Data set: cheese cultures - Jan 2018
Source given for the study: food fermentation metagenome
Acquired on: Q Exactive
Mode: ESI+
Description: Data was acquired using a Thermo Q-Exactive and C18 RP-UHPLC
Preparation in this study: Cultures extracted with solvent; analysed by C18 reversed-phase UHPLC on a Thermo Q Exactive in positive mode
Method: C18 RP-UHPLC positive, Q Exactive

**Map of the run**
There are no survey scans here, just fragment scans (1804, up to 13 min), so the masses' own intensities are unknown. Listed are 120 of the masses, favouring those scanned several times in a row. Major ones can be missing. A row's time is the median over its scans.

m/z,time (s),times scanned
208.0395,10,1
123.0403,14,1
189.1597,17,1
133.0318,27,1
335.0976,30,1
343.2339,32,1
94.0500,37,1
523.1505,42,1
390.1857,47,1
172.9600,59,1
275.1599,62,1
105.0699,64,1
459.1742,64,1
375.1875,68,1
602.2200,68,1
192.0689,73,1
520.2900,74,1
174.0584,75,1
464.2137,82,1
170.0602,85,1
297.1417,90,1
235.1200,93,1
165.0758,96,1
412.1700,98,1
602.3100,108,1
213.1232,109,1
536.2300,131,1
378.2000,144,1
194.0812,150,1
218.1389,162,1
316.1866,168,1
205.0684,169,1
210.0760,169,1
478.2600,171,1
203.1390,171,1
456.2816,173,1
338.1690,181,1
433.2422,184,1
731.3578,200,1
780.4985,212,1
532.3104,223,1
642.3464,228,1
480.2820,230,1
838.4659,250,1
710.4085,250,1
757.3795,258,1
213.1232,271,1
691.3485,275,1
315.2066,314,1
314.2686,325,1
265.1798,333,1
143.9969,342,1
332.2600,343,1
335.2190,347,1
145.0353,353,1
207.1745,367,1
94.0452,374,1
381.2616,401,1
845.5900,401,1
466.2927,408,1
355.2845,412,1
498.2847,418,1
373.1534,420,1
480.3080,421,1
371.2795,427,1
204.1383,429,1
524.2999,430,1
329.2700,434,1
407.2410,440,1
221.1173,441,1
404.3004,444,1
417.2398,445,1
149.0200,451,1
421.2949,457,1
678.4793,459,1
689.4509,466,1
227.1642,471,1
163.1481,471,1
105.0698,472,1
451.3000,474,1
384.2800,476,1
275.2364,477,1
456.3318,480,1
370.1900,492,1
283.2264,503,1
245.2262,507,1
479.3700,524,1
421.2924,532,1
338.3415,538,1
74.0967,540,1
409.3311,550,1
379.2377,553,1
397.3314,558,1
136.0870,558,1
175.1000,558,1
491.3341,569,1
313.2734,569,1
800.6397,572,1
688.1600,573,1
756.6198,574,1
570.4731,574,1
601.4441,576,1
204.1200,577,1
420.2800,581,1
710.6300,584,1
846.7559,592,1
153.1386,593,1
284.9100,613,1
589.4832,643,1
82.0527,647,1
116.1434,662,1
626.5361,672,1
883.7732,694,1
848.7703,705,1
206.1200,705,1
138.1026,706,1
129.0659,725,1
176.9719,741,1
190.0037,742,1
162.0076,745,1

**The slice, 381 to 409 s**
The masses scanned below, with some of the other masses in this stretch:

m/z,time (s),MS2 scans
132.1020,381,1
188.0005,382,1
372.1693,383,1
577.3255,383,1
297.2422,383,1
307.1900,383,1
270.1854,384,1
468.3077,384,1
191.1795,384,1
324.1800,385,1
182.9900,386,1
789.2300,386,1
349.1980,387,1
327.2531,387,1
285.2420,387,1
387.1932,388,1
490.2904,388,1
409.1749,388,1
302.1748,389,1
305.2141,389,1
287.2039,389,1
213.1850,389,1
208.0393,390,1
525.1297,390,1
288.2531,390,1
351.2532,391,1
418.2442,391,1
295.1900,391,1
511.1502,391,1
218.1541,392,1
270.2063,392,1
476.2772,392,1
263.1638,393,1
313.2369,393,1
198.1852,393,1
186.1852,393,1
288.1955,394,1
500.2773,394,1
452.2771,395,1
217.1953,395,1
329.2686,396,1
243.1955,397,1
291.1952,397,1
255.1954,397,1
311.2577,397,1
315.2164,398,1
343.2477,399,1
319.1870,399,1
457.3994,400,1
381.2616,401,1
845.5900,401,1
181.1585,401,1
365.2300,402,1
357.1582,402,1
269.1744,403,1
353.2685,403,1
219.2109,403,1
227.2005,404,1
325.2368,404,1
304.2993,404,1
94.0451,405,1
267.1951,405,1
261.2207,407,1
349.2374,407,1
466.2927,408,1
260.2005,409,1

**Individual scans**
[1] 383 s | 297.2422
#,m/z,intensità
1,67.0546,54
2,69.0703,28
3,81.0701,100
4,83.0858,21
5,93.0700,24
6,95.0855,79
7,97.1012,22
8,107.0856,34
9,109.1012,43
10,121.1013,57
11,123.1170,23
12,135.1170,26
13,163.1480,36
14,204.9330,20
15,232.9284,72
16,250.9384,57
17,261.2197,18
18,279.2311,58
Ion formula C18H33O3+; adduct and structure open.
Peak assignments: 279.2311 C18H31O2+; 163.1480 C12H19+; 135.1170 C10H15+; 123.1170 C9H15+; 121.1013 C9H13+; 109.1012 C8H13+; 107.0856 C8H11+; 97.1012 C7H13+; 95.0855 C7H11+; 93.0700 C7H9+; 83.0858 C6H11+; 81.0701 C6H9+; 69.0703 C5H9+; 67.0546 C5H7+

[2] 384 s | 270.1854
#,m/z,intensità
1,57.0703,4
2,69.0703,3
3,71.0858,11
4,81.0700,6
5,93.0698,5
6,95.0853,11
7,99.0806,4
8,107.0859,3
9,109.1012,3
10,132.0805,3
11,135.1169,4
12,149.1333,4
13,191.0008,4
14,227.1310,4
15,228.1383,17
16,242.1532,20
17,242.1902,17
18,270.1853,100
Best ion formula, uncertain: C18H24NO+. Another ion of the same compound would help confirm this.
Peak assignments: 270.1853 C18H24NO+ (precursor); 242.1902 C17H24N+; 242.1532 C16H20NO+; 228.1383 C15H18NO+; 227.1310 C15H17NO+•; 149.1333 C11H17+; 135.1169 C10H15+; 132.0805 C9H10N+; 109.1012 C8H13+; 107.0859 C8H11+; 99.0806 C6H11O+; 95.0853 C7H11+; 93.0698 C7H9+; 81.0700 C6H9+; 71.0858 C5H11+; 69.0703 C5H9+; 57.0703 C4H9+

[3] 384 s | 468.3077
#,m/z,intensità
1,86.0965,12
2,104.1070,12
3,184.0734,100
LPC 14:0, C22H46NO7P, [M+H]+; lysophosphatidylcholine by its class-specific fragments. The spectrum gives chain length, not branching or attachment site.
Peak assignments: 184.0734 C5H15NO4P+; 104.1070 C5H14NO+; 86.0965 C5H12N+

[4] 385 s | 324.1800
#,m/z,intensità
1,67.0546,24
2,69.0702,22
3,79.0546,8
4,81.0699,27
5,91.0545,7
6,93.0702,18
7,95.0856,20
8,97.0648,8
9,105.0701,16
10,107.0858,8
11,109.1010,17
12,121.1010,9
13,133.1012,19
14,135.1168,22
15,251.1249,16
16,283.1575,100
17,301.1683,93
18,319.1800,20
Small ions: 135.1168 C10H15+, 133.1012 C10H13+, 121.1010 C9H13+, 109.1010 C8H13+, 107.0858 C8H11+, 105.0701 C8H9+, 97.0648 C6H9O+, 95.0856 C7H11+, 93.0702 C7H9+, 91.0545 C7H7+, 81.0699 C6H9+, 79.0546 C6H7+, 69.0702 C5H9+, 67.0546 C5H7+. Formula: undetermined. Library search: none.

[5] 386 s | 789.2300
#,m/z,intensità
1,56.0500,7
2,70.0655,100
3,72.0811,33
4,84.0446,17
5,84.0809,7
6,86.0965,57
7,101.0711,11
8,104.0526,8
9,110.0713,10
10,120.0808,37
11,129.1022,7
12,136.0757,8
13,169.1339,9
Small ions: 169.1339 C9H17N2O+, 136.0757 C8H10NO+, 129.1022 C6H13N2O+, 120.0808 C8H10N+, 110.0713 C5H8N3+, 101.0711 C4H9N2O+, 86.0965 C5H12N+, 84.0809 C5H10N+, 84.0446 C4H6NO+, 72.0811 C4H10N+, 70.0655 C4H8N+, 56.0500 C3H6N+. Commonly read as 120.0808 (phenylalanine immonium), 84.0446 (glutamate or glutamine fragment), 70.0655 (proline immonium), though other structures fit. Formula: undetermined. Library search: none.

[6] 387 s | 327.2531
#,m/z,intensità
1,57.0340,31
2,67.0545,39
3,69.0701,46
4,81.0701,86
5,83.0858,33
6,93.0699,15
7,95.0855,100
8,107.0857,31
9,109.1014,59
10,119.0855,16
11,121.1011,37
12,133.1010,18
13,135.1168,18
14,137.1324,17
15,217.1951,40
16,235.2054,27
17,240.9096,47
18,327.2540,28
Small ions: 137.1324 C10H17+, 135.1168 C10H15+, 121.1011 C9H13+, 119.0855 C9H11+, 109.1014 C8H13+, 107.0857 C8H11+, 95.0855 C7H11+, 93.0699 C7H9+, 83.0858 C6H11+, 81.0701 C6H9+, 69.0701 C5H9+, 67.0545 C5H7+, 57.0340 C3H5O+. Formula: undetermined. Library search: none.

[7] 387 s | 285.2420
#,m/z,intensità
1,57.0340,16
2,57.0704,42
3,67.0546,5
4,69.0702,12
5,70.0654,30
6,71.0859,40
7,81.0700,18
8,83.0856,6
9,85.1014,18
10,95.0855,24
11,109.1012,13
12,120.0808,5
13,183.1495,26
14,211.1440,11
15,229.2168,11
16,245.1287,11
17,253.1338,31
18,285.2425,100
Small ions: 109.1012 C8H13+, 95.0855 C7H11+, 85.1014 C6H13+, 83.0856 C6H11+, 81.0700 C6H9+, 71.0859 C5H11+, 70.0654 C4H8N+, 69.0702 C5H9+, 67.0546 C5H7+, 57.0704 C4H9+, 57.0340 C3H5O+. Commonly read as 70.0654 (proline immonium), though other structures fit. Formula: undetermined. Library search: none.

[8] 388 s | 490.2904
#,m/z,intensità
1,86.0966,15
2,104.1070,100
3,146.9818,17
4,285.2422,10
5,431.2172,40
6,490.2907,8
Comes out with scan 3, and together they fit one molecule, C22H46NO7P, as [M+H]+ there and [M+Na]+ here. C22H46NO7P, seen as [M+Na]+: LPC 14:0. Compound class: lysophosphatidylcholine.
Peak assignments: 490.2907 C22H46NNaO7P+ (precursor); 431.2172 C19H37NaO7P+; 285.2422 C17H33O3+; 146.9818 C2H5NaO4P+; 104.1070 C5H14NO+; 86.0966 C5H12N+

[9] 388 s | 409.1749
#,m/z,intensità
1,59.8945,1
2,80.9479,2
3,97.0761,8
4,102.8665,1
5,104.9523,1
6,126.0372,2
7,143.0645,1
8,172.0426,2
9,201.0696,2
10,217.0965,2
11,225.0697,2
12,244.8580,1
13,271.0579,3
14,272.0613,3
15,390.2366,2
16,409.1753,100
Best ion formula, uncertain: C21H26N2NaO5+. Another ion of the same compound would help confirm this.

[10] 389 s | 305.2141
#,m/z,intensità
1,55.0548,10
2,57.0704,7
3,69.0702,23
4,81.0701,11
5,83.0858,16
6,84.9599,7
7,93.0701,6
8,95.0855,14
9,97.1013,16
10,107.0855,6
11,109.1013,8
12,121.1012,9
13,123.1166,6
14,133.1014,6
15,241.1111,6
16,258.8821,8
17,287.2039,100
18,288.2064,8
C16H33O3S+; most likely C16H32O3S as [M+H]+. No structure assigned.
Peak assignments: 287.2039 C16H31O2S+; 133.1014 C10H13+; 123.1166 C9H15+; 121.1012 C9H13+; 109.1013 C8H13+; 107.0855 C8H11+; 97.1013 C7H13+; 95.0855 C7H11+; 93.0701 C7H9+; 83.0858 C6H11+; 81.0701 C6H9+; 69.0702 C5H9+; 57.0704 C4H9+; 55.0548 C4H7+

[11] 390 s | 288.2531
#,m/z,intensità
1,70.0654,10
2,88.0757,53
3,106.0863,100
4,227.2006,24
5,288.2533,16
[M+H]+, C16H33NO3, C(CCCCC)CCCCCC(=O)N(CCO)CCO, Lauryl diethanolamide [level 2] Chain, branch and double-bond positions are not determined. Class: Lipids and lipid-like molecules / Fatty Acyls.
Peak assignments: 288.2533 C16H34NO3+ (precursor); 227.2006 C14H27O2+; 106.0863 C4H12NO2+; 88.0757 C4H10NO+; 70.0654 C4H8N+

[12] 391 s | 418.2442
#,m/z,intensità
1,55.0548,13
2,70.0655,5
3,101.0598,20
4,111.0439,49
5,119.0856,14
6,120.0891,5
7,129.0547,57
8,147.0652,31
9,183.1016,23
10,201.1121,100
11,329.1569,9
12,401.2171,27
Formula C20H32O8, ion [M+NH4]+. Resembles (AA-BD)2 cylic (O=C1CCCCC(=O)OCCCCOC(=O)CCCCC(=O)OCCCCO1) but not peak for peak; possibly an isomer.
Peak assignments: 401.2171 C20H33O8+; 201.1121 C10H17O4+; 183.1016 C10H15O3+; 147.0652 C6H11O4+; 129.0547 C6H9O3+; 111.0439 C6H7O2+; 101.0598 C5H9O2+; 55.0548 C4H7+

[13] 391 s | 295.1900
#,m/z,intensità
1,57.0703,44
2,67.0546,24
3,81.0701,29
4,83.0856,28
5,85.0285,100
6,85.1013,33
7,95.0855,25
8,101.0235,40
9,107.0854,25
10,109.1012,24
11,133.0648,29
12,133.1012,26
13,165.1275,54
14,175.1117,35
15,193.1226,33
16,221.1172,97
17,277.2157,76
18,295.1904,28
Ion formula C17H27O4+; adduct and structure open.
Peak assignments: 295.1904 C17H27O4+ (precursor); 221.1172 C13H17O3+; 193.1226 C12H17O2+; 175.1117 C12H15O+; 165.1275 C11H17O+; 133.1012 C10H13+; 133.0648 C9H9O+; 109.1012 C8H13+; 107.0854 C8H11+; 101.0235 C4H5O3+; 95.0855 C7H11+; 85.1013 C6H13+; 85.0285 C4H5O2+; 83.0856 C6H11+; 81.0701 C6H9+; 67.0546 C5H7+; 57.0703 C4H9+

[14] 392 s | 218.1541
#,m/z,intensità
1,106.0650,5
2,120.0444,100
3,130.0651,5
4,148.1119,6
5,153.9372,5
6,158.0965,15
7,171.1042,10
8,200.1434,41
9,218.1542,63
C14H20NO+; most likely C14H19NO as [M+H]+. No structure assigned.
Peak assignments: 218.1542 C14H20NO+ (precursor); 200.1434 C14H18N+; 171.1042 C12H13N+•; 158.0965 C11H12N+; 148.1119 C10H14N+; 130.0651 C9H8N+; 120.0444 C7H6NO+; 106.0650 C7H8N+

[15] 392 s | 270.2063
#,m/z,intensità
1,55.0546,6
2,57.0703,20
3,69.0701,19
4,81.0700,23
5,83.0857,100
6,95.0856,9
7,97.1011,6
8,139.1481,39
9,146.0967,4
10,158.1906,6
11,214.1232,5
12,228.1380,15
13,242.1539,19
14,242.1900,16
Ion formula C15H28NO3+; adduct and structure open.
Peak assignments: 158.1906 C10H24N+; 146.0967 C10H12N+; 139.1481 C10H19+; 97.1011 C7H13+; 95.0856 C7H11+; 83.0857 C6H11+; 81.0700 C6H9+; 69.0701 C5H9+; 57.0703 C4H9+; 55.0546 C4H7+

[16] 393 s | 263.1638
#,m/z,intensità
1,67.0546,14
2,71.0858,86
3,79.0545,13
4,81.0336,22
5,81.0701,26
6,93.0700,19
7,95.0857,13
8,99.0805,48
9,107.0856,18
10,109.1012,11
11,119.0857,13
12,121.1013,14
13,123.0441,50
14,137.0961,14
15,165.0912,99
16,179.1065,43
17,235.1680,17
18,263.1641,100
Ion formula C16H23O3+; adduct and structure open.
Peak assignments: 263.1641 C16H23O3+ (precursor); 179.1065 C11H15O2+; 165.0912 C10H13O2+; 137.0961 C9H13O+; 123.0441 C7H7O2+; 121.1013 C9H13+; 119.0857 C9H11+; 109.1012 C8H13+; 107.0856 C8H11+; 99.0805 C6H11O+; 95.0857 C7H11+; 93.0700 C7H9+; 81.0701 C6H9+; 81.0336 C5H5O+; 79.0545 C6H7+; 71.0858 C5H11+; 67.0546 C5H7+

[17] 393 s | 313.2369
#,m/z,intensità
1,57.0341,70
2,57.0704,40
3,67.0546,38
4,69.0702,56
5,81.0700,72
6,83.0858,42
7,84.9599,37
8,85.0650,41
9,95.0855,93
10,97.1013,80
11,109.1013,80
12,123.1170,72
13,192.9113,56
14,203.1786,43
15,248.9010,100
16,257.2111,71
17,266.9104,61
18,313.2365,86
Ion formula C18H33O4+; adduct and structure open.
Peak assignments: 313.2365 C18H33O4+ (precursor); 257.2111 C15H29O3+; 203.1786 C15H23+; 123.1170 C9H15+; 109.1013 C8H13+; 97.1013 C7H13+; 95.0855 C7H11+; 85.0650 C5H9O+; 83.0858 C6H11+; 81.0700 C6H9+; 69.0702 C5H9+; 67.0546 C5H7+; 57.0704 C4H9+; 57.0341 C3H5O+

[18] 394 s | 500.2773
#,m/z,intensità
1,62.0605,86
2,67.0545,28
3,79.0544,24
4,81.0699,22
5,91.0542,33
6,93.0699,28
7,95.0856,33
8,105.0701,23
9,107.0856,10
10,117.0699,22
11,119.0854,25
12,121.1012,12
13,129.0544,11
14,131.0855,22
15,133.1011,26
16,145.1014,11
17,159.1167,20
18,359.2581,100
Level 3: LPE 20:5 | C25H42NO7P | [M+H]+.
Peak assignments: 359.2581 C23H35O3+; 159.1167 C12H15+; 145.1014 C11H13+; 133.1011 C10H13+; 131.0855 C10H11+; 129.0544 C6H9O3+; 121.1012 C9H13+; 119.0854 C9H11+; 117.0699 C9H9+; 107.0856 C8H11+; 105.0701 C8H9+; 95.0856 C7H11+; 93.0699 C7H9+; 91.0542 C7H7+; 81.0699 C6H9+; 79.0544 C6H7+; 67.0545 C5H7+; 62.0605 C2H8NO+

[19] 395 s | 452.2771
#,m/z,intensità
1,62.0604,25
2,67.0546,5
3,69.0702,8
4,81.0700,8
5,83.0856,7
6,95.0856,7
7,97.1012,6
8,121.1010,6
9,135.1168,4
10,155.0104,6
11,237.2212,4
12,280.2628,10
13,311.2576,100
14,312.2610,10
LPE 16:1, C21H42NO7P, [M+H]+; lysophosphatidylethanolamine by its class-specific fragments. Double-bond position and branching are not determined.
Peak assignments: 311.2576 C19H35O3+; 280.2628 C18H34NO+; 237.2212 C16H29O+; 155.0104 C3H8O5P+; 135.1168 C10H15+; 121.1010 C9H13+; 97.1012 C7H13+; 95.0856 C7H11+; 83.0856 C6H11+; 81.0700 C6H9+; 69.0702 C5H9+; 67.0546 C5H7+; 62.0604 C2H8NO+

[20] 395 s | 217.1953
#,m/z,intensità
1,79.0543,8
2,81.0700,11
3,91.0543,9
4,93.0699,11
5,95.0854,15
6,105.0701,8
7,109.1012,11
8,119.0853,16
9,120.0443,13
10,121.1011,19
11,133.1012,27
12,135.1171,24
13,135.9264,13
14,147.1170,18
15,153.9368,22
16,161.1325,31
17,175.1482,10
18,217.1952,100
Ion formula C16H25+; adduct and structure open.
Peak assignments: 217.1952 C16H25+ (precursor); 175.1482 C13H19+; 161.1325 C12H17+; 147.1170 C11H15+; 135.1171 C10H15+; 133.1012 C10H13+; 121.1011 C9H13+; 119.0853 C9H11+; 109.1012 C8H13+; 105.0701 C8H9+; 95.0854 C7H11+; 93.0699 C7H9+; 91.0543 C7H7+; 81.0700 C6H9+; 79.0543 C6H7+

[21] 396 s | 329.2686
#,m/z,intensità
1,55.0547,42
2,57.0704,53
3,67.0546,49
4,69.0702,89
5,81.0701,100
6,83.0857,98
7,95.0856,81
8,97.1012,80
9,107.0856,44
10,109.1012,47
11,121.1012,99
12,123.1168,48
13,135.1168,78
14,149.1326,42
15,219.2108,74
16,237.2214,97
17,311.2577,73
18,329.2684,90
Lipid MG 16:1 (C19H36O4, [M+H]+); chains and positions are not fixed.
Peak assignments: 329.2684 C19H37O4+ (precursor); 311.2577 C19H35O3+; 237.2214 C16H29O+; 219.2108 C16H27+; 149.1326 C11H17+; 135.1168 C10H15+; 123.1168 C9H15+; 121.1012 C9H13+; 109.1012 C8H13+; 107.0856 C8H11+; 97.1012 C7H13+; 95.0856 C7H11+; 83.0857 C6H11+; 81.0701 C6H9+; 69.0702 C5H9+; 67.0546 C5H7+; 57.0704 C4H9+; 55.0547 C4H7+

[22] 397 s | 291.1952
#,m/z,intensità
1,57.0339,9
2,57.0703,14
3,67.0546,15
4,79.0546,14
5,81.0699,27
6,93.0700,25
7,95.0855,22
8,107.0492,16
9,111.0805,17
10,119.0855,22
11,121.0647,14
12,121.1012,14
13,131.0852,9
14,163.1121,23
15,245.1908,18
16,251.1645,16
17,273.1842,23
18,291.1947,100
Level 3: related to FA 18:4, with +O -H2 (+13.9793 Da). Ion C18H27O3+, neutral C18H26O3. The link is tentative.
Peak assignments: 291.1947 C18H27O3+ (precursor); 273.1842 C18H25O2+; 163.1121 C11H15O+; 131.0852 C10H11+; 121.1012 C9H13+; 121.0647 C8H9O+; 119.0855 C9H11+; 111.0805 C7H11O+; 107.0492 C7H7O+; 95.0855 C7H11+; 93.0700 C7H9+; 81.0699 C6H9+; 79.0546 C6H7+; 67.0546 C5H7+; 57.0703 C4H9+

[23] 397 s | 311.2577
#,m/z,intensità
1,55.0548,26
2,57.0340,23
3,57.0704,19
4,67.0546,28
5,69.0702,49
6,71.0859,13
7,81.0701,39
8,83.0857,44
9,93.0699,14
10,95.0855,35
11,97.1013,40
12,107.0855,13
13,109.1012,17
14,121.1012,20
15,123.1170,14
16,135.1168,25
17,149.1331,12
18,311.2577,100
Elutes with scan 21, and together they fit one molecule, C19H36O4, as [M+H]+ there and [M+H-H2O]+ here. So this ion is probably C19H35O3+.
Peak assignments: 311.2577 C19H35O3+ (precursor); 149.1331 C11H17+; 135.1168 C10H15+; 123.1170 C9H15+; 121.1012 C9H13+; 109.1012 C8H13+; 107.0855 C8H11+; 97.1013 C7H13+; 95.0855 C7H11+; 93.0699 C7H9+; 83.0857 C6H11+; 81.0701 C6H9+; 71.0859 C5H11+; 69.0702 C5H9+; 67.0546 C5H7+; 57.0704 C4H9+; 57.0340 C3H5O+; 55.0548 C4H7+

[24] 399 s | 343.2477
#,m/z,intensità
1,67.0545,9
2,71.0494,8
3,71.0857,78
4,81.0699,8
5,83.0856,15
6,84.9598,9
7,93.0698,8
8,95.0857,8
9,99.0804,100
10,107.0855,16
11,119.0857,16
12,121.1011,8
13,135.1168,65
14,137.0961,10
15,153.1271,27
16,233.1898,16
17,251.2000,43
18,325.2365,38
A weak lead: MG 16:2;O, C19H34O5, [M+H]+.
Peak assignments: 325.2365 C19H33O4+; 251.2000 C16H27O2+; 233.1898 C16H25O+; 153.1271 C10H17O+; 137.0961 C9H13O+; 135.1168 C10H15+; 121.1011 C9H13+; 119.0857 C9H11+; 107.0855 C8H11+; 99.0804 C6H11O+; 95.0857 C7H11+; 93.0698 C7H9+; 83.0856 C6H11+; 81.0699 C6H9+; 71.0857 C5H11+; 71.0494 C4H7O+; 67.0545 C5H7+

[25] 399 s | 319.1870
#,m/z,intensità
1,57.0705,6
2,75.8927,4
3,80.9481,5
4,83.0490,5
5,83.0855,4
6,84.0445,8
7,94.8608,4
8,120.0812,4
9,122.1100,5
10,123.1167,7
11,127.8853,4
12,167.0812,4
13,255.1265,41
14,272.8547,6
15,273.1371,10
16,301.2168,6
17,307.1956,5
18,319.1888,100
Small ions: 123.1167 C9H15+, 84.0445 C4H6NO+, 83.0855 C6H11+, 83.0490 C5H7O+, 57.0705 C4H9+. Commonly read as 84.0445 (glutamate or glutamine fragment), though other structures fit. Formula: undetermined. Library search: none.

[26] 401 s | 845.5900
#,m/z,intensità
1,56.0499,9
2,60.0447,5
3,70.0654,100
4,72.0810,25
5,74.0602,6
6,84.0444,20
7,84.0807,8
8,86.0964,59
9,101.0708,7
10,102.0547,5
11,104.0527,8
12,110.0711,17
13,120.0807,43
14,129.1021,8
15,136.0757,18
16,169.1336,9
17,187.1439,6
Small ions: 169.1336 C9H17N2O+, 136.0757 C8H10NO+, 129.1021 C6H13N2O+, 120.0807 C8H10N+, 110.0711 C5H8N3+, 102.0547 C4H8NO2+, 101.0708 C4H9N2O+, 86.0964 C5H12N+, 84.0807 C5H10N+, 84.0444 C4H6NO+, 74.0602 C3H8NO+, 72.0810 C4H10N+, 70.0654 C4H8N+, 60.0447 C2H6NO+, 56.0499 C3H6N+. Commonly read as 136.0757 (tyrosine immonium), 120.0807 (phenylalanine immonium), 110.0711 (histidine immonium), though other structures fit. Formula: undetermined. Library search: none.

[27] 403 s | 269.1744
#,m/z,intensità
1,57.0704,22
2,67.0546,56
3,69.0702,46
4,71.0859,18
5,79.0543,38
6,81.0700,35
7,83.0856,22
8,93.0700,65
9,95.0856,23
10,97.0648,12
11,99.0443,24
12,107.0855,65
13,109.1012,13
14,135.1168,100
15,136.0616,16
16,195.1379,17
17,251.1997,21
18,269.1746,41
Ion formula C15H25O4+; adduct and structure open.
Peak assignments: 269.1746 C15H25O4+ (precursor); 195.1379 C12H19O2+; 135.1168 C10H15+; 109.1012 C8H13+; 107.0855 C8H11+; 99.0443 C5H7O2+; 97.0648 C6H9O+; 95.0856 C7H11+; 93.0700 C7H9+; 83.0856 C6H11+; 81.0700 C6H9+; 79.0543 C6H7+; 71.0859 C5H11+; 69.0702 C5H9+; 67.0546 C5H7+; 57.0704 C4H9+

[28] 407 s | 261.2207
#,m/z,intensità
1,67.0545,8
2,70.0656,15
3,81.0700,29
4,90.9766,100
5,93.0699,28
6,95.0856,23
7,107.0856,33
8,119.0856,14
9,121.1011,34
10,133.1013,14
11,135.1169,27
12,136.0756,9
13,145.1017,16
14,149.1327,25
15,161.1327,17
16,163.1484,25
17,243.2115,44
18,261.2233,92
Neutral losses: H2O to 243.2115. Small ions: 163.1484 C12H19+, 161.1327 C12H17+, 149.1327 C11H17+, 145.1017 C11H13+, 135.1169 C10H15+, 133.1013 C10H13+, 121.1011 C9H13+, 119.0856 C9H11+, 107.0856 C8H11+, 95.0856 C7H11+, 93.0699 C7H9+, 81.0700 C6H9+, 67.0545 C5H7+. Formula: undetermined. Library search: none.

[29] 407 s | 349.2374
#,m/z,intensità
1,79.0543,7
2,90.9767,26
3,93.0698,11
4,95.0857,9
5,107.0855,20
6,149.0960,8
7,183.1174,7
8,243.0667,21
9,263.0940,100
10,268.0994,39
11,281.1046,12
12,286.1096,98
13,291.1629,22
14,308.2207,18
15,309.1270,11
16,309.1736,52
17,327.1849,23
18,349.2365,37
Best ion formula, uncertain: C21H33O4+. Much of the strong signal is not assigned to this ion.

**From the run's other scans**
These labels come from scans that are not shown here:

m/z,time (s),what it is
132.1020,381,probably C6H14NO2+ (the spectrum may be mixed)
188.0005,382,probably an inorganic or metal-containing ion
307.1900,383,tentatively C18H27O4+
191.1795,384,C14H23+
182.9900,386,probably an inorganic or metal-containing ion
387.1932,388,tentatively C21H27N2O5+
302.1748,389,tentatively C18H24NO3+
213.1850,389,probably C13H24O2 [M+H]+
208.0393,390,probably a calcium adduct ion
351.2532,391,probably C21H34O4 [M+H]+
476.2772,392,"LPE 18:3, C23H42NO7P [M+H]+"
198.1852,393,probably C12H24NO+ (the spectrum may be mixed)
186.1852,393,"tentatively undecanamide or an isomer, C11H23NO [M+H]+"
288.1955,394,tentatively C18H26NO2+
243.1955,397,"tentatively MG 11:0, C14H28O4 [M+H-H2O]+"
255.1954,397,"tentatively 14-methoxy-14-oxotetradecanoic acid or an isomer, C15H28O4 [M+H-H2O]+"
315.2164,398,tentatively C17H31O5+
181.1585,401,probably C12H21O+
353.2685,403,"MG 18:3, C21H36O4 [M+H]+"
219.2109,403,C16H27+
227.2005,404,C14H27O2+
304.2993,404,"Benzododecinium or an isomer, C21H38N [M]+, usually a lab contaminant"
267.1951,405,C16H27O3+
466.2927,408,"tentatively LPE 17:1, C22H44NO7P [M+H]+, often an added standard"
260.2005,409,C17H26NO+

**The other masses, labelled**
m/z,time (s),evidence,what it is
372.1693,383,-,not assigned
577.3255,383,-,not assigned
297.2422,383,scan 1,C18H33O3+
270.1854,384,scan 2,tentatively C18H24NO+
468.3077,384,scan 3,"LPC 14:0, C22H46NO7P [M+H]+"
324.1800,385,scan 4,not assigned
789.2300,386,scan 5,not assigned
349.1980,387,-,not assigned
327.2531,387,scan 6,not assigned
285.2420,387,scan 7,not assigned
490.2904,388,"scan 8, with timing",probably [M+Na]+ of the molecule that gives 468.3077 (LPC 14:0)
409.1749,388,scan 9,tentatively C21H26N2NaO5+
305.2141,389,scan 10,probably C16H32O3S [M+H]+
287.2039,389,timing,probably [M+H-H2O]+ of the molecule that gives 305.2141 (C16H32O3S)
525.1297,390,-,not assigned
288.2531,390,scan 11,"putatively Lauryl diethanolamide or an isomer, C16H33NO3 [M+H]+, usually a lab contaminant"
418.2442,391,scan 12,"tentatively (AA-BD)2 cylic or an isomer, C20H32O8 [M+NH4]+, usually a lab contaminant"
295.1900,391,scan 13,C17H27O4+
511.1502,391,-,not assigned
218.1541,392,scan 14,probably C14H19NO [M+H]+
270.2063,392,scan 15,C15H28NO3+
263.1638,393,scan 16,C16H23O3+
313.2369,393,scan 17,C18H33O4+
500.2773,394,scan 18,"LPE 20:5, C25H42NO7P [M+H]+"
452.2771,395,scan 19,"LPE 16:1, C21H42NO7P [M+H]+"
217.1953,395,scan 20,C16H25+
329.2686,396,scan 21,"MG 16:1, C19H36O4 [M+H]+"
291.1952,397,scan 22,C18H27O3+
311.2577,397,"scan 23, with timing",probably [M+H-H2O]+ of the molecule that gives 329.2686 (MG 16:1)
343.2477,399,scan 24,"tentatively MG 16:2;O, C19H34O5 [M+H]+"
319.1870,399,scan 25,not assigned
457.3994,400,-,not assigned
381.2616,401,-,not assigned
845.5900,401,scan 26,not assigned
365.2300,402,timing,probably [M+Na]+ of the molecule that gives 343.2477 (tentatively MG 16:2;O)
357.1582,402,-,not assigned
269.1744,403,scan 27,C15H25O4+
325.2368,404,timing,probably [M+H-H2O]+ of the molecule that gives 343.2477 (tentatively MG 16:2;O)
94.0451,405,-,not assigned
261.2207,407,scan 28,not assigned
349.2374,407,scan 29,tentatively C21H33O4+ (the spectrum may be mixed)

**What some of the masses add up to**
- At 384 s, 2 masses probably come from one molecule, LPC 14:0 (C22H46NO7P): 468.3077 [M+H]+ and 490.2904 [M+Na]+.
- At 389 s, 2 masses probably come from one molecule, C16H32O3S: 305.2141 [M+H]+ and 287.2039 [M+H-H2O]+.
- At 396 s, 2 masses probably come from one molecule, MG 16:1 (C19H36O4): 329.2686 [M+H]+ and 311.2577 [M+H-H2O]+.
- At 399 s, 3 masses probably come from one molecule, tentatively MG 16:2;O (C19H34O5): 343.2477 [M+H]+, 365.2300 [M+Na]+ and 325.2368 [M+H-H2O]+.